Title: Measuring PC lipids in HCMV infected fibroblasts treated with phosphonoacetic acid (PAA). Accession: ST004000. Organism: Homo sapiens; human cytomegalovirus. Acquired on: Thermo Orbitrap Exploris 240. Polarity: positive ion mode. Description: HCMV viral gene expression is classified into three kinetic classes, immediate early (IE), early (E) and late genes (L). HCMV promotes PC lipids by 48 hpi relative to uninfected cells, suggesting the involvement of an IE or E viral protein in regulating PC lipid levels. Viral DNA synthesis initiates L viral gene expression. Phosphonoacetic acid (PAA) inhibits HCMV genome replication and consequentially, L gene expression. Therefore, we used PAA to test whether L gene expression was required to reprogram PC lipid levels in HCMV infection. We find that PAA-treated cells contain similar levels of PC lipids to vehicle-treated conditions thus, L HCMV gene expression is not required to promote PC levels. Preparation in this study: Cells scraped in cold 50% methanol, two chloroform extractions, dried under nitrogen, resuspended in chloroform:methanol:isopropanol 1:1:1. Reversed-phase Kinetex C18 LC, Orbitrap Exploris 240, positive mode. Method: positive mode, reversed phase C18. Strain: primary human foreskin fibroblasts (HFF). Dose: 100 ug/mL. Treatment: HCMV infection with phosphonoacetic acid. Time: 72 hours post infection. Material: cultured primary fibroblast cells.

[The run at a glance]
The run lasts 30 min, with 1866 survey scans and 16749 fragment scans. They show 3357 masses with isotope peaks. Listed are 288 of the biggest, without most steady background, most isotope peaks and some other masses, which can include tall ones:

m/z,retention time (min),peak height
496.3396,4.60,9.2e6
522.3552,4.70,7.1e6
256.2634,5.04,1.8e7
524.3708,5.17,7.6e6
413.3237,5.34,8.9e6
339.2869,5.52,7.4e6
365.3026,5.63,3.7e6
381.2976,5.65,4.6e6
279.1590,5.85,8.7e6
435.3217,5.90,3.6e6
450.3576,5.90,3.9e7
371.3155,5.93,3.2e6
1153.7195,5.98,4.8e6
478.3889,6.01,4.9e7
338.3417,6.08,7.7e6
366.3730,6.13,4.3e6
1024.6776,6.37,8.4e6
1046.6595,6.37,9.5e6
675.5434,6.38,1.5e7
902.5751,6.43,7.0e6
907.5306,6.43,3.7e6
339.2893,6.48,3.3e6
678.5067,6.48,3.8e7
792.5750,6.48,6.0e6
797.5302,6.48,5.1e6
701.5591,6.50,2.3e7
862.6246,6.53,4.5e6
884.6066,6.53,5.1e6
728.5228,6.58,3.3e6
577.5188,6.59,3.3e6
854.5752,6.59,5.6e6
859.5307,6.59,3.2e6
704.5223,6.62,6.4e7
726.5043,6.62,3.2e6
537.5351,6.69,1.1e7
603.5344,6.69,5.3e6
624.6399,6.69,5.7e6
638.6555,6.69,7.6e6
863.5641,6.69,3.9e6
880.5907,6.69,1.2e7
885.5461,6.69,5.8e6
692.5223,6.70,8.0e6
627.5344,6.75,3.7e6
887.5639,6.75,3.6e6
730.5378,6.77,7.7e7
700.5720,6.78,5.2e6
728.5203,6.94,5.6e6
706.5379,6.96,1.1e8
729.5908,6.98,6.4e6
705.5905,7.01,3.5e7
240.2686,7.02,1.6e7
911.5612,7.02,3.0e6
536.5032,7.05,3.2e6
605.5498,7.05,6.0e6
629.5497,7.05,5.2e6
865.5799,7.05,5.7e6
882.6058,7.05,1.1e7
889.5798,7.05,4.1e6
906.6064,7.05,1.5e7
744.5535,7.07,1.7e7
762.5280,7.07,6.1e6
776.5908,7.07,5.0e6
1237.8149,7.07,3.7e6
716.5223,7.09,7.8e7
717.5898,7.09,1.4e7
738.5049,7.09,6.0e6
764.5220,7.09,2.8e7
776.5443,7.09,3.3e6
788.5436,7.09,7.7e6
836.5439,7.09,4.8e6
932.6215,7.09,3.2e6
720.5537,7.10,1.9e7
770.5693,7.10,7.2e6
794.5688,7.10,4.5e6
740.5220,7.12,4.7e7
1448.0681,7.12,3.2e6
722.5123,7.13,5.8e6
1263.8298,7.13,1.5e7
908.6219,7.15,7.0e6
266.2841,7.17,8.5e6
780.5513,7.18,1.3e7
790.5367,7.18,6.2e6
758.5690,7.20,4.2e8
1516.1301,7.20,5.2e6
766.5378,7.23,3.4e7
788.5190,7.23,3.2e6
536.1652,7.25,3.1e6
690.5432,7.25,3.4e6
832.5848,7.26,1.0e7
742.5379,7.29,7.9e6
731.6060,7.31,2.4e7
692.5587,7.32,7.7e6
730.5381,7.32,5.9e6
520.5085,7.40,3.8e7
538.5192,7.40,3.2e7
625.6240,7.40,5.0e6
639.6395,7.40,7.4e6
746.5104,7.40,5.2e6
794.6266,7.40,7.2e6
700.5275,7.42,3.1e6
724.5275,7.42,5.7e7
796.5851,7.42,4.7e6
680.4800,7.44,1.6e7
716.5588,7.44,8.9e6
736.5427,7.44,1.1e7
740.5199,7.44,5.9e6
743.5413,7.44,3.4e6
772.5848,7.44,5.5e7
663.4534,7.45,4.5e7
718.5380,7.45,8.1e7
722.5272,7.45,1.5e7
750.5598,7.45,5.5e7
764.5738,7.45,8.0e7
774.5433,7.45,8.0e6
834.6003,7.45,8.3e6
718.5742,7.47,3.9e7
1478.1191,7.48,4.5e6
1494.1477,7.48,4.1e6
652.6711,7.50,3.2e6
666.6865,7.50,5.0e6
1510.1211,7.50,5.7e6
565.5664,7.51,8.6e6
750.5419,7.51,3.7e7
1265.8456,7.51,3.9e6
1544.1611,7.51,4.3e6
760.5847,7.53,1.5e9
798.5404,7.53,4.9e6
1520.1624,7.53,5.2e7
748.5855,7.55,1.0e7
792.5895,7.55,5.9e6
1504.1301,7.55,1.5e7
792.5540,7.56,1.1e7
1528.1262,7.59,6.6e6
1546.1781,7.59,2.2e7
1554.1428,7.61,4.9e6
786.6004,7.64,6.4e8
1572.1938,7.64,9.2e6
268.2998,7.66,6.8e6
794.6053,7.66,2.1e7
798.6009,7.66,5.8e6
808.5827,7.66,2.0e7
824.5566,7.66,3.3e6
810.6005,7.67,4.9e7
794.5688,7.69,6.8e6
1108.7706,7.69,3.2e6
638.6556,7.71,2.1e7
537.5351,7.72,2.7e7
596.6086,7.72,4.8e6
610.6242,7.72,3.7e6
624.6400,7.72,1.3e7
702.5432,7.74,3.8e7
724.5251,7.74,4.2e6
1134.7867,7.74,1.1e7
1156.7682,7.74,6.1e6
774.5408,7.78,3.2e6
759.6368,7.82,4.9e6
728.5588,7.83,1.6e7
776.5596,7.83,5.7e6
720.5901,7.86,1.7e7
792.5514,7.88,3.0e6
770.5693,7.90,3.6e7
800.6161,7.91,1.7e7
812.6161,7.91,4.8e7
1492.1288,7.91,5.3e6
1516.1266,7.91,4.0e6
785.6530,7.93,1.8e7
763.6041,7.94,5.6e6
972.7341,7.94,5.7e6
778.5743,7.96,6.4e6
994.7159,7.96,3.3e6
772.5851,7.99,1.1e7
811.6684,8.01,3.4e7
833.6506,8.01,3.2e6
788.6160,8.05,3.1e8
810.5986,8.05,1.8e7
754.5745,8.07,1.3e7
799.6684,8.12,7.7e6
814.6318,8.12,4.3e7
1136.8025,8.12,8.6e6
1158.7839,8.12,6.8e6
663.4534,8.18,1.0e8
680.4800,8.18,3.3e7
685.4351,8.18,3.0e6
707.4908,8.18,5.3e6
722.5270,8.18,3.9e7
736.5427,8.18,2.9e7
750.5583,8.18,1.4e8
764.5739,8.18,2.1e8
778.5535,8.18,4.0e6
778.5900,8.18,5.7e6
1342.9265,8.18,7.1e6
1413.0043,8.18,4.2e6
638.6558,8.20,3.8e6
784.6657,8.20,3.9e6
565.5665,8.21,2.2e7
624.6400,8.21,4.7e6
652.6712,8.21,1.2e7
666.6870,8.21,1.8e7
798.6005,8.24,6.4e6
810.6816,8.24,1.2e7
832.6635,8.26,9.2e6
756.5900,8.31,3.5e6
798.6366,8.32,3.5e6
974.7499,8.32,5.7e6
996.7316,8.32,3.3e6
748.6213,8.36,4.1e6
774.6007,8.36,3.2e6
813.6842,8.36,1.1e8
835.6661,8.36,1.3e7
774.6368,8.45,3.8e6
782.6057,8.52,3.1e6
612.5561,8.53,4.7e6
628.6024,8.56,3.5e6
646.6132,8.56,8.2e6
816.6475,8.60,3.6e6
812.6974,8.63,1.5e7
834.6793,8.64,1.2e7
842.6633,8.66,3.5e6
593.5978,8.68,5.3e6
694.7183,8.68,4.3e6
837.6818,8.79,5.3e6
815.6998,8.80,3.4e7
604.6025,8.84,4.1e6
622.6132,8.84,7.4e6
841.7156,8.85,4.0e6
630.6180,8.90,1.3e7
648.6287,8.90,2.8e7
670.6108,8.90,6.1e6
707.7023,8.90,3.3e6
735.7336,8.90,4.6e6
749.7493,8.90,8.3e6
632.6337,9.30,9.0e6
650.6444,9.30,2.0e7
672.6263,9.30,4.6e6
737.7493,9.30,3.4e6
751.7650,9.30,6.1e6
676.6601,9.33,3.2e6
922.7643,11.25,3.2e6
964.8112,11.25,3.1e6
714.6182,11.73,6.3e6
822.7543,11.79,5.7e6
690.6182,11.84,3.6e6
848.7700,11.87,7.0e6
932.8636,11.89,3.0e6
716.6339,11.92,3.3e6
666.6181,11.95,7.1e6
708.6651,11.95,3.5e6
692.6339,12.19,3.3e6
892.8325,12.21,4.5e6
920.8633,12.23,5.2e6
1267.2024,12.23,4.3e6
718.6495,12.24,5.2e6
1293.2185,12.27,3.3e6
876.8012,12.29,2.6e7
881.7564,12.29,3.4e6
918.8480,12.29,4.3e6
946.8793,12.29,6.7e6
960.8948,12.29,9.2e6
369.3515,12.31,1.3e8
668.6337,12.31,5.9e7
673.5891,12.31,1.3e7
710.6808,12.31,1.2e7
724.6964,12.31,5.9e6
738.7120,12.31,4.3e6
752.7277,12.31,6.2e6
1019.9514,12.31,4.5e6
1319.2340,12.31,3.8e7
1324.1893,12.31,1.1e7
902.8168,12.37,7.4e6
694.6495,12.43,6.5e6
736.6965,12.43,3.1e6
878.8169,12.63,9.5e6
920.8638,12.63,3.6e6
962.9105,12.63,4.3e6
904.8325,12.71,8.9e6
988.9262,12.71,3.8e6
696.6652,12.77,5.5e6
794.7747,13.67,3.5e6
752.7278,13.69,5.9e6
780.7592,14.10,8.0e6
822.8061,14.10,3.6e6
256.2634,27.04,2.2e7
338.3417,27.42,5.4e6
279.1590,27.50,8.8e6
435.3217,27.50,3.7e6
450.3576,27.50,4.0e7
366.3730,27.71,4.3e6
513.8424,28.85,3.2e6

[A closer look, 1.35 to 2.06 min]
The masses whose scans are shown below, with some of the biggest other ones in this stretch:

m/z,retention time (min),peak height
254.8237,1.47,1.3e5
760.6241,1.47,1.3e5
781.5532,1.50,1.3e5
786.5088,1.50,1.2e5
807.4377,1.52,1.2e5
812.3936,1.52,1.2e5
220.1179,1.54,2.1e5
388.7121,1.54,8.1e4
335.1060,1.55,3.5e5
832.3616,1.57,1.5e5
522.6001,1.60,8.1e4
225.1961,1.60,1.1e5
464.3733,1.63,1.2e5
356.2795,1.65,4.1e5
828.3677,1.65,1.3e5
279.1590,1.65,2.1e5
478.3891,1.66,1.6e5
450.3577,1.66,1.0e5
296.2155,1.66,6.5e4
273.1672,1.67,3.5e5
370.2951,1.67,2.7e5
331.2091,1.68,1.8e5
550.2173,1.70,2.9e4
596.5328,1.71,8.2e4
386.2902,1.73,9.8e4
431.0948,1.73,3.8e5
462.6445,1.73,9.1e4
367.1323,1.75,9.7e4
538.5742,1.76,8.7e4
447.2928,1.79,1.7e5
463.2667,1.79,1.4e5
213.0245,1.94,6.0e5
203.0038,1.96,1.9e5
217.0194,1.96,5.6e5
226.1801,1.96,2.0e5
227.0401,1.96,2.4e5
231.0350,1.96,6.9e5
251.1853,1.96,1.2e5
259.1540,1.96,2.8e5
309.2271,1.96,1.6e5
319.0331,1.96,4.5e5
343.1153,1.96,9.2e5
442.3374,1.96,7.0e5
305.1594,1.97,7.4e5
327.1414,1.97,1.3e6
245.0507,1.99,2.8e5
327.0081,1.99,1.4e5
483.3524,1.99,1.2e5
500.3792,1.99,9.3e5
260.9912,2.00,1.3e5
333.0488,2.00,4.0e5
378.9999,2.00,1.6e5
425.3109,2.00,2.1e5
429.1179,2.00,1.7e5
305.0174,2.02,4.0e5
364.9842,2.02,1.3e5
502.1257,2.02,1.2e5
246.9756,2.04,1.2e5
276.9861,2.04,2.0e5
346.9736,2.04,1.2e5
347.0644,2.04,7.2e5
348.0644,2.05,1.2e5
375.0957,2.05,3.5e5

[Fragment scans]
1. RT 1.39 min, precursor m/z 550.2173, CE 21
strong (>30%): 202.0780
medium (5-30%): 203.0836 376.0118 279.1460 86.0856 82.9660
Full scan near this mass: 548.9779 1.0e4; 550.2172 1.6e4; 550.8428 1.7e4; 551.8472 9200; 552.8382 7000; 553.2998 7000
Ranked ion formulas (unconfirmed): C25H38NNaO9P+, score 0.13. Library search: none. The spectrum may be mixed.

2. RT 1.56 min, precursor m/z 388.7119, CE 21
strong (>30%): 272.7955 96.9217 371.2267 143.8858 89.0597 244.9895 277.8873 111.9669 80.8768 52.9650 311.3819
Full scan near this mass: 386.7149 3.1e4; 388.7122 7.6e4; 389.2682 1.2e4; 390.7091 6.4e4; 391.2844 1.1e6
Likely inorganic or metal-containing ion. Estimated probability 0.65.

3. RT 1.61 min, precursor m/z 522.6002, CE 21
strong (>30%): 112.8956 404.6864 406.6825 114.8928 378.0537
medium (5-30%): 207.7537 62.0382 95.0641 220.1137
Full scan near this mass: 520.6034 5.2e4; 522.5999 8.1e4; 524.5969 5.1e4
Likely inorganic or metal-containing ion. Estimated probability 0.65.

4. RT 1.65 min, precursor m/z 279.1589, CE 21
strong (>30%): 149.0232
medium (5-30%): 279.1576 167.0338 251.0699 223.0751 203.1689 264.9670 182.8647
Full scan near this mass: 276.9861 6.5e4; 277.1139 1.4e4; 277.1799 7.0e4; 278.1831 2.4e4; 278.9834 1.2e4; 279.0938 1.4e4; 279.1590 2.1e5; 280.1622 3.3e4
Likely formula C16H22O4 ([M+H]+, ion C16H23O4+). This scan alone may not settle the call. Estimated probability 0.73.
Peak assignments:
m/z 149.0232 C8H5O3+ (C8H18O lost)
m/z 167.0338 C8H7O4+ (C8H16 lost)
m/z 279.1576 C16H23O4+ precursor
Candidates for C16H22O4 [M+H]+, with the chance of each:
Octyl hydrogen phthalate, CCCCCCCCOC(=O)c1ccccc1C(=O)O: 0.31
Diisobutyl phthalate, CC(C)COC(=O)c1ccccc1C(=O)OCC(C)C: 0.10
Dibutyl phthalate, CCCCOC(=O)c1ccccc1C(=O)OCCCC: 0.05
other: 0.54

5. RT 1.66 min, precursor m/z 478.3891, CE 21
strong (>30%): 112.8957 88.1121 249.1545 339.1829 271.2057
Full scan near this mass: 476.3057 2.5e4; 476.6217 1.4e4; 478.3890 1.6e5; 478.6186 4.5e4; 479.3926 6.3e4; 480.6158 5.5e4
Ion formula probably C29H52NO4+. This scan alone may not settle the call. Some main peaks are unassigned, so the spectrum may be mixed.

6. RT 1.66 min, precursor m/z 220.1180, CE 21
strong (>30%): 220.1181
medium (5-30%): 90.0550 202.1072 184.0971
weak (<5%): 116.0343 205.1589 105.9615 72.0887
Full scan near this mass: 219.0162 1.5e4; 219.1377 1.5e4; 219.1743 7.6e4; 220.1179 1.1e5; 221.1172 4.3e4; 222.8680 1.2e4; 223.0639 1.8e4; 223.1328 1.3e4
[M+H]+ of C9H17NO5, probably pantothenic acid, CC(C)(CO)C(O)C(=O)NCCC(=O)O. Estimated probability 0.90. Class: Organooxygen compounds.
Peak assignments:
m/z 90.0550 C3H8NO2+ (C6H10O3 lost)
m/z 116.0343 C4H6NO3+ (C5H12O2 lost)
m/z 184.0971 C9H14NO3+ (2 H2O lost)
m/z 202.1072 C9H16NO4+ (H2O lost)
m/z 220.1181 C9H18NO5+ precursor
Candidates for C9H17NO5 [M+H]+, with the chance of each:
pantothenic acid, CC(C)(CO)C(O)C(=O)NCCC(=O)O: 0.90
other: 0.10

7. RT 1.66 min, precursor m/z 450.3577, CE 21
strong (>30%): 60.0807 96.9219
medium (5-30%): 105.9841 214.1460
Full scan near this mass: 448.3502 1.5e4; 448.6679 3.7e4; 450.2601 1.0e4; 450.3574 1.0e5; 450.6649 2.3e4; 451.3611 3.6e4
Ion formula probably C27H48NO4+. This scan alone may not settle the call. Estimated probability 0.87.
Peak assignments:
m/z 60.0807 C3H10N+

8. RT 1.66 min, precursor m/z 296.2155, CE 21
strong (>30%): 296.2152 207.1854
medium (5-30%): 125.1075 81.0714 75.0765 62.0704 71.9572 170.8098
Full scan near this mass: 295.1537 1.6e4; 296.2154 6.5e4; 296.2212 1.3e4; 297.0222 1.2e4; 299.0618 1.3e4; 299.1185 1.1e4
Ranked ion formulas (unconfirmed): C16H30N3S+, score 0.37. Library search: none.

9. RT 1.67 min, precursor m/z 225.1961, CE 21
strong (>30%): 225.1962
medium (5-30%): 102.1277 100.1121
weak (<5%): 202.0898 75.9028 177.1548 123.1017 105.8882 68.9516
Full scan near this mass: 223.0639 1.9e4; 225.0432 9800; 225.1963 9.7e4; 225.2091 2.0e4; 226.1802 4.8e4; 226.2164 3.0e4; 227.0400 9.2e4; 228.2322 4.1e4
[M+H]+ of C13H24N2O; best candidate, uncertain: Dicyclohexylurea, O=C(NC1CCCCC1)NC1CCCCC1. Estimated probability 0.52.
Peak assignments:
m/z 100.1121 C6H14N+ (C7H11NO lost)
m/z 102.1277 C6H16N+ (C7H9NO lost)
m/z 225.1962 C13H25N2O+ precursor
Candidates for C13H24N2O [M+H]+, with the chance of each:
Dicyclohexylurea, O=C(NC1CCCCC1)NC1CCCCC1: 0.52
other: 0.48

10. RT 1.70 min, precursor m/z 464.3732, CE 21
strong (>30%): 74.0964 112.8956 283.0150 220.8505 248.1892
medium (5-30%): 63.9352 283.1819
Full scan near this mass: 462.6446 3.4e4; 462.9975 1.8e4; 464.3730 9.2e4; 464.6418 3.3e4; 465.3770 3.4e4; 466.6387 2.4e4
Ion formula C28H50NO4+; adduct and structure open. This scan alone may not settle the call. Some main peaks are unassigned, so the spectrum may be mixed.

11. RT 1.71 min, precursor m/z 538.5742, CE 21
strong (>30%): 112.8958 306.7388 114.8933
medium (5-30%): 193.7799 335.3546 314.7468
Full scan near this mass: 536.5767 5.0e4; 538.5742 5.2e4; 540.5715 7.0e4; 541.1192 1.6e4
Likely inorganic or metal-containing ion. Estimated probability 0.65.

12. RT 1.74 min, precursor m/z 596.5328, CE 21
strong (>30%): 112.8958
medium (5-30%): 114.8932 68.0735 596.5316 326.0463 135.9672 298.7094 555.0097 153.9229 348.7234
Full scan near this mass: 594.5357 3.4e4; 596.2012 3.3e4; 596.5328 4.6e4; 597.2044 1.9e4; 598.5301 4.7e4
Likely inorganic or metal-containing ion. Estimated probability 0.65. The spectrum may be mixed.

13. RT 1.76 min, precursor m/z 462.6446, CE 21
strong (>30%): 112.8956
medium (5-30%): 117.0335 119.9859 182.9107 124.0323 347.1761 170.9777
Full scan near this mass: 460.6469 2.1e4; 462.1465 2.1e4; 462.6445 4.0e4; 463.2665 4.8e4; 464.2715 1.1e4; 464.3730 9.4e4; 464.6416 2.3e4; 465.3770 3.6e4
Likely inorganic or metal-containing ion. Estimated probability 0.65. The spectrum may be mixed.

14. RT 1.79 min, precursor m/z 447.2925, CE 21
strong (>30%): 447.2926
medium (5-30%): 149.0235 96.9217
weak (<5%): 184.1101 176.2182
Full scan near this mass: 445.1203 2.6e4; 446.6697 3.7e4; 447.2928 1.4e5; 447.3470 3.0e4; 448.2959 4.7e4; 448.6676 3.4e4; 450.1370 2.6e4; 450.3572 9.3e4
Ion formula probably C21H44NaO8+. Another ion of the same compound would help confirm this.

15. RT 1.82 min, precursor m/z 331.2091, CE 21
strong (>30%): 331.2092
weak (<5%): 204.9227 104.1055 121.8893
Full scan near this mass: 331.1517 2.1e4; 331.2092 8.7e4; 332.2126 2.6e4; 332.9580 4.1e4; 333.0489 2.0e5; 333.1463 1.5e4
Ion formula probably C15H32NaO6+. Another ion of the same compound would help confirm this.

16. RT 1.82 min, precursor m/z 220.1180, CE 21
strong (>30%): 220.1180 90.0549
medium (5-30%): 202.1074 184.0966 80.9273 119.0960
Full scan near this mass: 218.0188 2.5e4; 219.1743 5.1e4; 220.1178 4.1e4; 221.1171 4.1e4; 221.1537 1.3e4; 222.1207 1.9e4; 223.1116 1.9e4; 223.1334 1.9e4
Tentatively pantothenic acid, CC(C)(CO)C(O)C(=O)NCCC(=O)O or a related isomer (C9H17NO5, [M+H]+). Estimated probability 0.52.
Peak assignments:
m/z 90.0549 C3H8NO2+ (C6H10O3 lost)
m/z 184.0966 C9H14NO3+ (2 H2O lost)
m/z 202.1074 C9H16NO4+ (H2O lost)
m/z 220.1180 C9H18NO5+ precursor
Candidates for C9H17NO5 [M+H]+, with the chance of each:
pantothenic acid, CC(C)(CO)C(O)C(=O)NCCC(=O)O: 0.48
other: 0.52

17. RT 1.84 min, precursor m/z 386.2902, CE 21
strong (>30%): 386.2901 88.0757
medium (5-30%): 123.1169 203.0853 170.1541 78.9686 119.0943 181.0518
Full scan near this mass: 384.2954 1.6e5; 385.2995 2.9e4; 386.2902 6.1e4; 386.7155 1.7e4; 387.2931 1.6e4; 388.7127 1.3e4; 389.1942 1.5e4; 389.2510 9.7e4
Ion formula probably C21H40NO5+. Estimated probability 0.74. Class: Fatty Acyls.
Peak assignments:
m/z 88.0757 C4H10NO+
m/z 123.1169 C9H15+
m/z 170.1541 C10H20NO+
m/z 386.2901 C21H40NO5+ precursor
Candidates for C21H39NO5 [M+H]+, with the chance of each:
COC(=O)CCCCCCCCC(=O)OC1CC(C)(C)N(OC)C(C)(C)C1: 0.18
other: 0.82

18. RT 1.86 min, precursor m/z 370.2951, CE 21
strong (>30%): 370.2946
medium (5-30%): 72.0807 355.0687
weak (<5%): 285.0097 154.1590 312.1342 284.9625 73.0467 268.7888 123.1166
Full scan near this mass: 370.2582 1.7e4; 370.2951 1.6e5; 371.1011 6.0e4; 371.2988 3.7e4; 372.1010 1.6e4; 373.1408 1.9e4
Ion formula probably C21H40NO4+.

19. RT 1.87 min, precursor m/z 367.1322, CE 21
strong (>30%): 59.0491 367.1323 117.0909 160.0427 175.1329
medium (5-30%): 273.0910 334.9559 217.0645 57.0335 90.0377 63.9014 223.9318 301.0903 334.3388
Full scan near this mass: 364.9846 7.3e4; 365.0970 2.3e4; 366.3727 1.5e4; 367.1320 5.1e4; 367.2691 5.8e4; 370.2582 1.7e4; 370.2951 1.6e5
Likely formula C17H22N2O5S ([M+H]+, ion C17H23N2O5S+). This scan alone may not settle the call. Estimated probability 0.81. The spectrum may be mixed.
Peak assignments:
m/z 57.0335 C3H5O+
m/z 59.0491 C3H7O+
m/z 90.0377 C3H8NS+
m/z 117.0909 C6H13O2+
m/z 160.0427 C6H10NO2S+
m/z 175.1329 C9H19O3+ (C8H4N2O2S lost)
m/z 273.0910 C11H17N2O4S+ (C6H6O lost)
m/z 367.1323 C17H23N2O5S+ precursor

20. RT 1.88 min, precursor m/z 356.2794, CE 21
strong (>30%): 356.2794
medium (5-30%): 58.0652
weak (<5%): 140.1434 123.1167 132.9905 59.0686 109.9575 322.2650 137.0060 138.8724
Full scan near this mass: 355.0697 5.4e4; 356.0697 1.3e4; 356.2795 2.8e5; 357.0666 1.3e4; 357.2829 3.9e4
Ion formula probably C20H38NO4+. This scan alone may not settle the call. Estimated probability 0.87.
Peak assignments:
m/z 58.0652 C3H8N+
m/z 123.1167 C9H15+
m/z 140.1434 C9H18N+
m/z 356.2794 C20H38NO4+ precursor
Candidates for C20H37NO4 [M+H]+, with the chance of each:
CC1C(OC(=O)CCCCCCCCC(=O)O)CC(C)(C)N(C)C1C: 0.11
CCC(C)(CC(C)(C)C(=O)OC)C(=O)OC1CC(C)(C)NC(C)(C)C1: 0.04
CCCCCCCC(C(=O)OC)C(=O)OC1CC(C)(C)NC(C)(C)C1: 0.03
other: 0.82

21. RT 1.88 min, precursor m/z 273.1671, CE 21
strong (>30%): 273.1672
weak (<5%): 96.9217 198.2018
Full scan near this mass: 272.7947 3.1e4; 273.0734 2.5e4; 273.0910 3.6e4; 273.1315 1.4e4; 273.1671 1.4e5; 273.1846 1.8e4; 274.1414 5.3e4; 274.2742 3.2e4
Ion formula C12H26NaO5+; adduct and structure open. Another ion of the same compound would help confirm this.

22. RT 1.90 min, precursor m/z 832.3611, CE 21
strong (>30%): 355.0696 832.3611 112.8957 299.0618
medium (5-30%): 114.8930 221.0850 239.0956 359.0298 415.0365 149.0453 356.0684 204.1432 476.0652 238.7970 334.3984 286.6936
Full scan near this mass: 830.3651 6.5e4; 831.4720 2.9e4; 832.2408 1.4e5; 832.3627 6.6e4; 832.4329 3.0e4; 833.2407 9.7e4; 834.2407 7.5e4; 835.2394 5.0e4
Likely siloxane background ion. Estimated probability 0.95. The spectrum may be mixed.

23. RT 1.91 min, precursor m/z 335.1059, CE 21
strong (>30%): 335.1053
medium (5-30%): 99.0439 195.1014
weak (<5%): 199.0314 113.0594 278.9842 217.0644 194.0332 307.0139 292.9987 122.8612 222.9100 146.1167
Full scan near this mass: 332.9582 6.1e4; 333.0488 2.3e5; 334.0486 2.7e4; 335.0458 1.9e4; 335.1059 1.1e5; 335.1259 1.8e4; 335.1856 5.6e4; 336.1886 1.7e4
Tentatively Penicillin G, CC1(C)SC2C(NC(=O)Cc3ccccc3)C(=O)N2C1C(=O)O or a related isomer (C16H18N2O4S, [M+H]+). This scan alone may not settle the call. Estimated probability 0.67.
Peak assignments:
m/z 99.0439 C5H7O2+
m/z 113.0594 C6H9O2+
m/z 195.1014 C11H15O3+ (C5H4N2OS lost)
m/z 199.0314 C11H7N2S+ (C5H12O4 lost)
m/z 217.0644 C8H13N2O3S+ (C8H6O lost)
m/z 335.1053 C16H19N2O4S+ precursor

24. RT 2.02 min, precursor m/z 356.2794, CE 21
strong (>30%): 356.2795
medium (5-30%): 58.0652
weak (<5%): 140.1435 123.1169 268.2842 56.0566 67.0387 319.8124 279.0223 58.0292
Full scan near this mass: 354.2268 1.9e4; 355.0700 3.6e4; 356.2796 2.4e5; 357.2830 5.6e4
Ion formula C20H38NO4+; adduct and structure open. Estimated probability 0.91.
Peak assignments:
m/z 58.0292 C2H4NO+
m/z 58.0652 C3H8N+
m/z 123.1169 C9H15+
m/z 140.1435 C9H18N+
m/z 356.2795 C20H38NO4+ precursor
Candidates for C20H37NO4 [M+H]+, with the chance of each:
CCCCCCCC(C(=O)OC)C(=O)OC1CC(C)(C)NC(C)(C)C1: 0.07
COC(=O)CCCCCCCCC(=O)OC1CC(C)(C)NC(C)(C)C1 (in silico): 0.07
CCC(C)(CC(C)(C)C(=O)OC)C(=O)OC1CC(C)(C)NC(C)(C)C1: 0.04
other: 0.82

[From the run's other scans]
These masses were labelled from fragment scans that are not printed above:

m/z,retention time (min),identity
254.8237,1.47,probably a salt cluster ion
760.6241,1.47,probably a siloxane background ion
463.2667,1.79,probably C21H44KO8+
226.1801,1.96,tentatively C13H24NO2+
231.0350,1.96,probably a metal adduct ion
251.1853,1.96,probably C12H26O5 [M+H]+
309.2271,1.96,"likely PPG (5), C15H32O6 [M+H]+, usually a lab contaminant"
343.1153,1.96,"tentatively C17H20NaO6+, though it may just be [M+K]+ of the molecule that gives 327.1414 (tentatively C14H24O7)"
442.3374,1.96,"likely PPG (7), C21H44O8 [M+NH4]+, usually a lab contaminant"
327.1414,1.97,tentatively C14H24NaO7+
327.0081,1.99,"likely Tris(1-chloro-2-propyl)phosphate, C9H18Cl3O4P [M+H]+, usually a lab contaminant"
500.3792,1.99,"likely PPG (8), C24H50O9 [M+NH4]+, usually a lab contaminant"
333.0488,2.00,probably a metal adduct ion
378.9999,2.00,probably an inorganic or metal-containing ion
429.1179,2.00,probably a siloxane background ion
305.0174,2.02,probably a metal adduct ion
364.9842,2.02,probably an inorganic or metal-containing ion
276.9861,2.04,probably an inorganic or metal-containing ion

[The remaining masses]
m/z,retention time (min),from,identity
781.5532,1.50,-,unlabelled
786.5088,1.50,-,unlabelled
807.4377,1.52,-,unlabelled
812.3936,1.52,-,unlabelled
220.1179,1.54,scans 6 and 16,"likely pantothenic acid, C9H17NO5 [M+H]+"
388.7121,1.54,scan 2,probably an inorganic or metal-containing ion
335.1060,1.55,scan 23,"tentatively Penicillin G or an isomer, C16H18N2O4S [M+H]+"
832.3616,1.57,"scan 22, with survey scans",probably an isotope peak of 830.3646
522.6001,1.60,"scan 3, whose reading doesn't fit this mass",unlabelled
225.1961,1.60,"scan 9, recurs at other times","tentatively Dicyclohexylurea, C13H24N2O [M+H]+, usually a lab contaminant (perhaps background, or a peak's tail)"
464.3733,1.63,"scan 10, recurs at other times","probably C28H50NO4+ (the spectrum may be mixed) (perhaps background, or a peak's tail)"
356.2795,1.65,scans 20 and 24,tentatively C20H38NO4+
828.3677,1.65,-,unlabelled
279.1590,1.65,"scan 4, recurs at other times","probably C16H22O4 [M+H]+ (perhaps background, or a peak's tail)"
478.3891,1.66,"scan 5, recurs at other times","tentatively C29H52NO4+ (the spectrum may be mixed) (perhaps background, or a peak's tail)"
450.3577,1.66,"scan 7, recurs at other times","tentatively C27H48NO4+ (perhaps background, or a peak's tail)"
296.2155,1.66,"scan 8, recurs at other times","unlabelled (perhaps background, or a peak's tail)"
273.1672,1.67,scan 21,probably C12H26NaO5+
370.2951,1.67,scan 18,tentatively C21H40NO4+
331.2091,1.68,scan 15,tentatively C15H32NaO6+
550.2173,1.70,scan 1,unlabelled
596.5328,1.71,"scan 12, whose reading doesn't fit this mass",unlabelled
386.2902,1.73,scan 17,tentatively C21H40NO5+
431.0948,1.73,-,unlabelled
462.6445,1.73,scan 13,probably an inorganic or metal-containing ion
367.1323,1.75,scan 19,probably C17H22N2O5S [M+H]+ (the spectrum may be mixed)
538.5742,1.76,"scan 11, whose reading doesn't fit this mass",unlabelled
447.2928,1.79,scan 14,tentatively C21H44NaO8+
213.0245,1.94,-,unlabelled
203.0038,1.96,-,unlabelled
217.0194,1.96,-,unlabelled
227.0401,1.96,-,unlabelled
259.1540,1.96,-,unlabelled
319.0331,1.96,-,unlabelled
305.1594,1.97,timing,probably [M+H]+ of the molecule that gives 327.1414 (tentatively C14H24O7)
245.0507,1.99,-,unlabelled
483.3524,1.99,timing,"probably [M+H]+ of the molecule that gives 500.3792 (likely PPG (8)), usually a lab contaminant"
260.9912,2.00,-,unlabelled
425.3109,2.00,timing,"probably [M+H]+ of the molecule that gives 442.3374 (likely PPG (7)), usually a lab contaminant"
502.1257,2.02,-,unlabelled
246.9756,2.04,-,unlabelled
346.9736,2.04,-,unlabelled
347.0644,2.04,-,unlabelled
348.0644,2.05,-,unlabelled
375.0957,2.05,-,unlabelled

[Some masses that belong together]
- At 1.96 min, 2 masses probably come from one molecule, likely PPG (7) (C21H44O8), usually a lab contaminant: 442.3374 [M+NH4]+ and 425.3109 [M+H]+.
- At 1.97 min, 2 masses probably come from one molecule, C14H24O7: 327.1414 [M+Na]+ and 305.1594 [M+H]+.
- At 1.99 min, 2 masses probably come from one molecule, likely PPG (8) (C24H50O9), usually a lab contaminant: 500.3792 [M+NH4]+ and 483.3524 [M+H]+.